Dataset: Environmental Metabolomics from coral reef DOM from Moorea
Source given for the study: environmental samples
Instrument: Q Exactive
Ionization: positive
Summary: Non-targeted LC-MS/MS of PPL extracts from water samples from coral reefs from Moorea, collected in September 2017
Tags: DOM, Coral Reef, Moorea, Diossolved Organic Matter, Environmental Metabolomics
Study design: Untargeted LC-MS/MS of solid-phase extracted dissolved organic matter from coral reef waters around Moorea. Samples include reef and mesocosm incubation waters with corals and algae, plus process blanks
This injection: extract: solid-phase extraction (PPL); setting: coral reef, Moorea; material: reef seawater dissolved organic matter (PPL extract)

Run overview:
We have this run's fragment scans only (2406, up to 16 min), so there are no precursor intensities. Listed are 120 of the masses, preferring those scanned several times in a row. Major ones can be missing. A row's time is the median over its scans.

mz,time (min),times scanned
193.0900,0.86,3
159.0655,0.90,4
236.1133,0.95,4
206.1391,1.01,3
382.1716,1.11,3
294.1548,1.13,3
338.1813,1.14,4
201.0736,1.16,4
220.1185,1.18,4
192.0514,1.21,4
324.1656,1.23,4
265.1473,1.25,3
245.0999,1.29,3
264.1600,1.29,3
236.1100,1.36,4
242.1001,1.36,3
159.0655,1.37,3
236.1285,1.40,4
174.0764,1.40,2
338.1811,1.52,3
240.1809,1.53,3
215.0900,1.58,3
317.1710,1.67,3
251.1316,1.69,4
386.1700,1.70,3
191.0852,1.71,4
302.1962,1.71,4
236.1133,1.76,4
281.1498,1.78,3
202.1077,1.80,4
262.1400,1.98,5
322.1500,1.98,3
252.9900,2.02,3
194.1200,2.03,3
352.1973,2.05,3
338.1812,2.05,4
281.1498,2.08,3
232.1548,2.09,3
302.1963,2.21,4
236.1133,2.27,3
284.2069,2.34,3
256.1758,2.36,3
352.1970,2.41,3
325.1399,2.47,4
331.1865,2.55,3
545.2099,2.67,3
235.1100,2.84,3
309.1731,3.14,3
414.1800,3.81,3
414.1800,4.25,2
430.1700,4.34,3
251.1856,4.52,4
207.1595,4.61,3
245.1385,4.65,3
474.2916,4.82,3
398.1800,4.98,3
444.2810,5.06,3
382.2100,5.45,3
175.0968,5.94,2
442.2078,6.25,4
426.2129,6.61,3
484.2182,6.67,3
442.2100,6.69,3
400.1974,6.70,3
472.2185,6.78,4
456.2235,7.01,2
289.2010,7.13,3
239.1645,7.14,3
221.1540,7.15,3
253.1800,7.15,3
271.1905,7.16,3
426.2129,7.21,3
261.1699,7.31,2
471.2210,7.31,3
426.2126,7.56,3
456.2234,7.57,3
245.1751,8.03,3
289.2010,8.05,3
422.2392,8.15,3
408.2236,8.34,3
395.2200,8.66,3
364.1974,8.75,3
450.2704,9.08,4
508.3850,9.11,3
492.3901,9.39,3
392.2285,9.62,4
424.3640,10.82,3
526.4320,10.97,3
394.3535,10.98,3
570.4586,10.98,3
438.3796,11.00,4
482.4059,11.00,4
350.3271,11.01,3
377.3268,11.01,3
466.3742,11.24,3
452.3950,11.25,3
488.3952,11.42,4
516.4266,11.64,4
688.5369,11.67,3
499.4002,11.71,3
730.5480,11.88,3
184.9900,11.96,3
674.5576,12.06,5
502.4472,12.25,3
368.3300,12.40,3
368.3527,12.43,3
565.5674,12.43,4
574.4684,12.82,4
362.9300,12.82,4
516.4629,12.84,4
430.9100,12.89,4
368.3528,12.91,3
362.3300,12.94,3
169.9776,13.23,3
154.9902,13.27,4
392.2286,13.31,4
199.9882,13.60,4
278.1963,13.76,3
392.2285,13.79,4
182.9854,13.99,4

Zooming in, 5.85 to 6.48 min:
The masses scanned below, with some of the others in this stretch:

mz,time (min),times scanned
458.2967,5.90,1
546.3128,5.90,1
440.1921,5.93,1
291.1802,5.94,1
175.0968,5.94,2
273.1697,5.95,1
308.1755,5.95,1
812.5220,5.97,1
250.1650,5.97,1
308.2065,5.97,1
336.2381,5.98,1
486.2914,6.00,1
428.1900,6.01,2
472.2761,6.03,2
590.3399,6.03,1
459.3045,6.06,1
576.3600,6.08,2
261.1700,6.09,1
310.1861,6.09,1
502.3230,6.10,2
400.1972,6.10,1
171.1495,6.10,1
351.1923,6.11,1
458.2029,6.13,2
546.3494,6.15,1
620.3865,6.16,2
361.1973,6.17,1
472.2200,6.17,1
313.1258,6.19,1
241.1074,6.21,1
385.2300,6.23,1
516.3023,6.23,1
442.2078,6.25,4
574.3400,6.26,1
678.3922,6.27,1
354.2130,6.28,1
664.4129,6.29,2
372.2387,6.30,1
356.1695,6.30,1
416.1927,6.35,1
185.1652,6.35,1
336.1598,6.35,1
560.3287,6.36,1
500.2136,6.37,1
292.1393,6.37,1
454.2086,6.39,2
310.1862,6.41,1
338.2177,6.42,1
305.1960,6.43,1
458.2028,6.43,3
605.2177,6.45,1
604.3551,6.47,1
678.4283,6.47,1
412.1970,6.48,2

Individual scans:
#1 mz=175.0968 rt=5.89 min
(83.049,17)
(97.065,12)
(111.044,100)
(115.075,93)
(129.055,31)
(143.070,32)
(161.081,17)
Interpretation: Precursor loses CH4O to 143.070, C2H6O to 129.055, C2H4O2 to 115.075. Likely Dimethyl adipate, COC(=O)CCCCC(=O)OC (C8H14O4, [M+H]+). Class: Fatty Acyls.
Ranked candidates for C8H14O4 [M+H]+:
- Dimethyl adipate, COC(=O)CCCCC(=O)OC (75%)
- something else (25%)

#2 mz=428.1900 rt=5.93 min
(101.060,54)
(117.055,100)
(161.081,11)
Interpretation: Fragments with one fitting formula: 161.081 C7H13O4+, 117.055 C5H9O3+, 101.060 C5H9O2+. No confident formula. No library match.

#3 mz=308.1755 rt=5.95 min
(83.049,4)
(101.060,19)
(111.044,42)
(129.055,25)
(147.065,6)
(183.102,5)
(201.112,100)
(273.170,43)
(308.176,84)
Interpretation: Fragments with one fitting formula: 129.055 C6H9O3+, 101.060 C5H9O2+. No confident formula. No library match.

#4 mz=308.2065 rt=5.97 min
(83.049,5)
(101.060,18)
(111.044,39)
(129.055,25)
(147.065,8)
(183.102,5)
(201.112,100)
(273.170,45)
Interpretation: Precursor loses H2O + NH3 to 273.170. Ion formula C14H30NO6+; adduct and structure open. Class: Fatty Acyls.

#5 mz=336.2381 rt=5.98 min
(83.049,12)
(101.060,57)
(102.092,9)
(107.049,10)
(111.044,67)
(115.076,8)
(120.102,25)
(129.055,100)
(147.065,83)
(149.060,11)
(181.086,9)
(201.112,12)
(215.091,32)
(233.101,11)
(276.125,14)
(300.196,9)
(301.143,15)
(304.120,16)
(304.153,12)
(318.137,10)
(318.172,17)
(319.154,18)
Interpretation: Assigned product ions: 147.065 C6H11O4+, 129.055 C6H9O3+, 111.044 C6H7O2+. Ion formula probably C16H34NO6+.
Ranked candidates for C16H30O6 [M+NH4]+:
- 6-[4-(2-butoxyethoxy)butoxy]-6-oxohexanoic acid, CCCCOCCOCCCCOC(=O)CCCCC(=O)O (15%)
- something else (85%)

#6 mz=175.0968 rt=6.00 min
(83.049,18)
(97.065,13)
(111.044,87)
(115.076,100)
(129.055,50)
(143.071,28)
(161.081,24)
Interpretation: Precursor loses CH4O to 143.071, C2H6O to 129.055, C2H4O2 to 115.076. Fragment formulas: 129.055 C6H9O3+, 115.076 C6H11O2+, 111.044 C6H7O2+. Likely Dimethyl adipate, COC(=O)CCCCC(=O)OC (C8H14O4, [M+H]+). Class: Fatty Acyls.
Ranked candidates for C8H14O4 [M+H]+:
- Dimethyl adipate, COC(=O)CCCCC(=O)OC (75%)
- something else (25%)

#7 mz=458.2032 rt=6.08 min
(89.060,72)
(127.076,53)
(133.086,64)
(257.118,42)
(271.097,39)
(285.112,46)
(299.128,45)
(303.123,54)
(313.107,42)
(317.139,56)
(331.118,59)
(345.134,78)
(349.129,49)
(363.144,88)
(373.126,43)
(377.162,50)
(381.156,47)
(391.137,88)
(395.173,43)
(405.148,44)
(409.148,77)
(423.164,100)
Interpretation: Assigned product ions: 363.144 C19H23O7+, 345.134 C19H21O6+, 331.118 C18H19O6+, 317.139 C18H21O5+, 133.086 C6H13O3+, 89.060 C4H9O2+. C21H32NO10+; most likely C21H28O10 as [M+NH4]+. No structure assigned.

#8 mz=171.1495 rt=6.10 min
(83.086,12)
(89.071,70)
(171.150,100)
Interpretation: Peaks explained: 89.071 C3H9N2O+, 83.086 C6H11+. C9H19N2O+; most likely C9H18N2O as [M+H]+. No structure assigned.
Ranked candidates for C9H18N2O [M+H]+:
- 3-Cyclohexyl-1,1-dimethylurea, CN(C)C(=O)NC1CCCCC1 (14%)
- 1-Cyclohexyl-3-ethylurea, CCNC(=O)NC1CCCCC1 (5%)
- something else (81%)

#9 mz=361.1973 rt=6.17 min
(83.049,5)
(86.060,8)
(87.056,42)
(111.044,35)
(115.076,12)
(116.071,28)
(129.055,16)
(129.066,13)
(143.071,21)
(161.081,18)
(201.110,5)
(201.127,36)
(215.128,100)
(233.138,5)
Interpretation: Fragments with one fitting formula: 161.081 C7H13O4+, 143.071 C7H11O3+, 116.071 C5H10NO2+, 111.044 C6H7O2+, 87.056 C3H7N2O+. No confident formula. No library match.

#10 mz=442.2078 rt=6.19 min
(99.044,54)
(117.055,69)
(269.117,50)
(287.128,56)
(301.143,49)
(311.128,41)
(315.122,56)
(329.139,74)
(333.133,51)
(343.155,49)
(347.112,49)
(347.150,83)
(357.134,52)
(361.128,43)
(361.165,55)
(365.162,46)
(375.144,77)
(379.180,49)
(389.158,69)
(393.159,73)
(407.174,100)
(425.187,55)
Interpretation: C21H32NO9+; most likely C21H28O9 as [M+NH4]+. No structure assigned.

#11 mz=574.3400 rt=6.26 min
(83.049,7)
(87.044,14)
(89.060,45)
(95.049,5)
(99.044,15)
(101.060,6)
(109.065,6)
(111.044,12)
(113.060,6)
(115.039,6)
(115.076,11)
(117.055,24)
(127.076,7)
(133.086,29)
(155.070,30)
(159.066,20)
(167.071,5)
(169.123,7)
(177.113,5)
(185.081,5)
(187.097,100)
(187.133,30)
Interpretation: Fragments with one fitting formula: 159.066 C7H11O4+, 155.070 C8H11O3+, 133.086 C6H13O3+, 117.055 C5H9O3+, 89.060 C4H9O2+. Possible markers: 133.086 (polyethylene glycol unit), 89.060 (polyethylene glycol unit). Tentative formulas, best first: C32H48NO8+, score 0.22. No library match.

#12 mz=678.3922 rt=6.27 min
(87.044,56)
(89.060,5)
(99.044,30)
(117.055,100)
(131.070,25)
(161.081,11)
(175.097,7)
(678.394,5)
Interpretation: Fragments: 175.097 C8H15O4+, 161.081 C7H13O4+, 131.070 C6H11O3+, 117.055 C5H9O3+, 99.044 C5H7O2+, 87.044 C4H7O2+. [M+NH4]+ of C29H56O16; a weak lead is COC(=O)CCOCCOCCOCCOCCOCCOCCOCCOCCOCCOCCOCCOCC(=O)OC or something close to it. Class: Carboxylic acids and derivatives.
Ranked candidates for C29H56O16 [M+NH4]+:
- COC(=O)CCOCCOCCOCCOCCOCCOCCOCCOCCOCCOCCOCCOCC(=O)OC (37%)
- COC(=O)CCOCCOCCOCCOCCOCCOCCOCCOCCOCCOCCOCCOCCC(=O)O (25%)
- CC(=O)OCCOCCOCCOCCOCCOCCOCCOCCOCCOCCOCCOCCOCCC(=O)O (7%)
- COC(=O)COCCOCCOCCOCCOCCOCCOCCOCCOCCOCCOCCOCCOC(C)=O (4%)
- something else (27%)

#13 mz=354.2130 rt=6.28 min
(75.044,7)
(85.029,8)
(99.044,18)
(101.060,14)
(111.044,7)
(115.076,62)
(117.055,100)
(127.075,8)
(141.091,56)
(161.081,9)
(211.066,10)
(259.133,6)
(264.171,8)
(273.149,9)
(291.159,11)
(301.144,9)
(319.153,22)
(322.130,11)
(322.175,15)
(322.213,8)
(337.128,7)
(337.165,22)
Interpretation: C15H32NO8+; most likely C15H28O8 as [M+NH4]+. No structure assigned.

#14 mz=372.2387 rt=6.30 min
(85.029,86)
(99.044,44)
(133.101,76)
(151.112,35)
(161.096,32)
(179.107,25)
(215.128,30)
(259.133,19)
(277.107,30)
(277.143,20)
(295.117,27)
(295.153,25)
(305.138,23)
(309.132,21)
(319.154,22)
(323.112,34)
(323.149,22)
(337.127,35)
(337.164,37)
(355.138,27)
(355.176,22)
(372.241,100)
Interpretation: Fragments with one fitting formula: 151.112 C10H15O+, 133.101 C10H13+, 99.044 C5H7O2+, 85.029 C4H5O2+. Tentative formulas, best first: C19H34NO6+, score 0.15. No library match.

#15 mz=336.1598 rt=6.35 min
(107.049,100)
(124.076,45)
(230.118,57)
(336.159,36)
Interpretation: Fragments: 230.118 C14H16NO2+, 107.049 C7H7O+. [M+H]+ of C21H21NO3; a weak lead is 2-[[bis[(2-hydroxyphenyl)methyl]amino]methyl]phenol, Oc1ccccc1CN(Cc1ccccc1O)Cc1ccccc1O or something close to it.
Ranked candidates for C21H21NO3 [M+H]+:
- 2-[[bis[(2-hydroxyphenyl)methyl]amino]methyl]phenol, Oc1ccccc1CN(Cc1ccccc1O)Cc1ccccc1O (29%)
- something else (71%)

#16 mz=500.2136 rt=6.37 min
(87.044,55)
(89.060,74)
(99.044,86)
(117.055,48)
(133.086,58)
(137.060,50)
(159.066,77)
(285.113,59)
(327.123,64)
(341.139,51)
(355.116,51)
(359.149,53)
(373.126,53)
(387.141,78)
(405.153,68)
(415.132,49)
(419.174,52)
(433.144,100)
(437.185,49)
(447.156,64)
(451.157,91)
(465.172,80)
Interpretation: Ion formula probably C23H34NO11+.

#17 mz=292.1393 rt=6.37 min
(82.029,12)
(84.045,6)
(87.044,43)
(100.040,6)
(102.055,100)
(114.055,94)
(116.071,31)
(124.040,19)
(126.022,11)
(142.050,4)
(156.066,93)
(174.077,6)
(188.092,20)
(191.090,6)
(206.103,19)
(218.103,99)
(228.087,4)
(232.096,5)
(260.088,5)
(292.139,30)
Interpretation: Assigned ions: 218.103 C9H16NO5+, 156.066 C7H10NO3+, 114.055 C5H8NO2+, 102.055 C4H8NO2+. C12H22NO7+; most likely C12H21NO7 as [M+H]+. No structure assigned.

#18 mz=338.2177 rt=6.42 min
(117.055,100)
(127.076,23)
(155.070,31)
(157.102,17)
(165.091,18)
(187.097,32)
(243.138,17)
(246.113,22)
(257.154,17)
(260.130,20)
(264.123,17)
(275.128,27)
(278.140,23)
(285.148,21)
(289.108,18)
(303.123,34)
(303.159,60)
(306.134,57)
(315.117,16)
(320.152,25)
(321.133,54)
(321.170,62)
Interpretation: Ion formula probably C15H32NO7+. The call may need more than this one scan. Some main peaks are unassigned, so the spectrum may be mixed.

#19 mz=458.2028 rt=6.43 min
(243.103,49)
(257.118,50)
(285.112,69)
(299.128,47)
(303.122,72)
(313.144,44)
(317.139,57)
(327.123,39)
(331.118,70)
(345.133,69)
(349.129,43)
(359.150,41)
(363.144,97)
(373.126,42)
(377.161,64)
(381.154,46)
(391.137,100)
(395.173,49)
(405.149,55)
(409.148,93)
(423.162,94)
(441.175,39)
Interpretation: C21H32NO10+; most likely C21H28O10 as [M+NH4]+. No structure assigned.

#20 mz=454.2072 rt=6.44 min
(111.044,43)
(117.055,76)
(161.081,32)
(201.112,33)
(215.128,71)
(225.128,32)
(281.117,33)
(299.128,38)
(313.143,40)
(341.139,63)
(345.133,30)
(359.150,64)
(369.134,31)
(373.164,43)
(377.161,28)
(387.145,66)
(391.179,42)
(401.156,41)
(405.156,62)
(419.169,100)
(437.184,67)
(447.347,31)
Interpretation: Assigned ions: 215.128 C11H19O4+, 117.055 C5H9O3+. Ion formula probably C22H32NO9+.

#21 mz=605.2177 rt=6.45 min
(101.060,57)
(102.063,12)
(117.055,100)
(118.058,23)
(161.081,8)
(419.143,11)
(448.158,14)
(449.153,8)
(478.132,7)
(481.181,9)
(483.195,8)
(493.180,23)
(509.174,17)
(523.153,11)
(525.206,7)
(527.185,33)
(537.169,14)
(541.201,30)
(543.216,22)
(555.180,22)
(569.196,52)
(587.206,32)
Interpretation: Precursor loses H2O to 587.206, 2 H2O to 569.196, CH2O2 + H2O to 541.201. Fragments with one fitting formula: 161.081 C7H13O4+, 117.055 C5H9O3+, 101.060 C5H9O2+. Tentative formulas, best first: C23H38N2NaO15+, score 0.11. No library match.

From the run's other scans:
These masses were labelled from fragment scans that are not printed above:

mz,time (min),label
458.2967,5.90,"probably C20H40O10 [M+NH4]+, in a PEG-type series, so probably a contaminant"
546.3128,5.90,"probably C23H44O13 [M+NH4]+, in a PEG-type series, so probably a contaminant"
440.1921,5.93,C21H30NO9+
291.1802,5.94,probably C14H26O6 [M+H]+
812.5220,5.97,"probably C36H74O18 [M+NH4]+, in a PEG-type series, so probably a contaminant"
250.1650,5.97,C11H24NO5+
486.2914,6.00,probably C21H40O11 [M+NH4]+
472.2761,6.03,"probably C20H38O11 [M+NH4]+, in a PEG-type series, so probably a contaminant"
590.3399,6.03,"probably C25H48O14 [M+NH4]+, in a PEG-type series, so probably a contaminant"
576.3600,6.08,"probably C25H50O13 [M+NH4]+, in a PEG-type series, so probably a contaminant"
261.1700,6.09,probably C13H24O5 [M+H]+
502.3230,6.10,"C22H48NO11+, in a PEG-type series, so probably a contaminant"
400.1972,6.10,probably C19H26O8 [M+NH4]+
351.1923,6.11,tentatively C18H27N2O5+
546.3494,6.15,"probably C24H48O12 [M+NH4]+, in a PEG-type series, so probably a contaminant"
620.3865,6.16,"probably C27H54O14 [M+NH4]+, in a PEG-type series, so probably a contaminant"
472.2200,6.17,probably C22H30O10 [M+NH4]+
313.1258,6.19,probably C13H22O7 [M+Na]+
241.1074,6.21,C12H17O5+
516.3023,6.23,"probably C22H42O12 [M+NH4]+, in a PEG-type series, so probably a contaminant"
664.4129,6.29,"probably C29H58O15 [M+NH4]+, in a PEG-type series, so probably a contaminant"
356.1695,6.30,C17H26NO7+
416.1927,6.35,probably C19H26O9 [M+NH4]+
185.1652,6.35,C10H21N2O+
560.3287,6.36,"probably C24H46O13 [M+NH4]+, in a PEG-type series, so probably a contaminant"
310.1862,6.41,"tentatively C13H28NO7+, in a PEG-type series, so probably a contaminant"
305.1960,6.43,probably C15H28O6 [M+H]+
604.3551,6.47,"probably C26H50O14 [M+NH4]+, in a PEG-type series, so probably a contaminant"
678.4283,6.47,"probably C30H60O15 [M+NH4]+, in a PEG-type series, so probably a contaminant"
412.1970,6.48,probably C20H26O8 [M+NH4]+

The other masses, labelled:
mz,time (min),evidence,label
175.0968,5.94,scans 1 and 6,"likely Dimethyl adipate, C8H14O4 [M+H]+, usually a lab contaminant"
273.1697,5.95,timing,probably [M+H-H2O]+ of the molecule that gives 291.1802 (C14H26O6)
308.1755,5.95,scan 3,unknown
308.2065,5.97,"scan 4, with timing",probably [M+NH4]+ of the molecule that gives 291.1802 (C14H26O6)
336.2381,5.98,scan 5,tentatively C16H34NO6+
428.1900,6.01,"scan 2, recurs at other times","unknown (perhaps background, or a peak's tail)"
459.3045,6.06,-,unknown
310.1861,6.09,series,"probably an ethoxylated polymer, one of a series with steps of C2H4O"
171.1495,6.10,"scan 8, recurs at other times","probably C9H18N2O [M+H]+ (perhaps background, or a peak's tail)"
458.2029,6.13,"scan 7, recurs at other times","probably C21H28O10 [M+NH4]+ (perhaps background, or a peak's tail)"
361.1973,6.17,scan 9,unknown
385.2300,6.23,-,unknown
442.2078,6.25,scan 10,probably C21H28O9 [M+NH4]+
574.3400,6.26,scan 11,unknown
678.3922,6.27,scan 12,"tentatively COC(=O)CCOCCOCCOCCOCCOCCOCCOCCOCCOCCOCCOCCOCC(=O)OC or an isomer, C29H56O16 [M+NH4]+, usually a lab contaminant"
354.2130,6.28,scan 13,"probably C15H28O8 [M+NH4]+, in a PEG-type series, so probably a contaminant"
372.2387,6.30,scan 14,unknown
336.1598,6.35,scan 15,"tentatively 2-[[bis[(2-hydroxyphenyl)methyl]amino]methyl]phenol or an isomer, C21H21NO3 [M+H]+"
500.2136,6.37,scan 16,tentatively C23H34NO11+
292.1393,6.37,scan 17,probably C12H21NO7 [M+H]+
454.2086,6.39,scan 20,tentatively C22H32NO9+
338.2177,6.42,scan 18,tentatively C15H32NO7+ (the spectrum may be mixed)
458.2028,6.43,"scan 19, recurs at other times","probably C21H28O10 [M+NH4]+ (perhaps background, or a peak's tail)"
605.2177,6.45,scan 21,unknown

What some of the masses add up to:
- At 5.94 min, 3 masses probably come from one molecule, C14H26O6: 291.1802 [M+H]+, 308.2065 [M+NH4]+ and 273.1697 [M+H-H2O]+.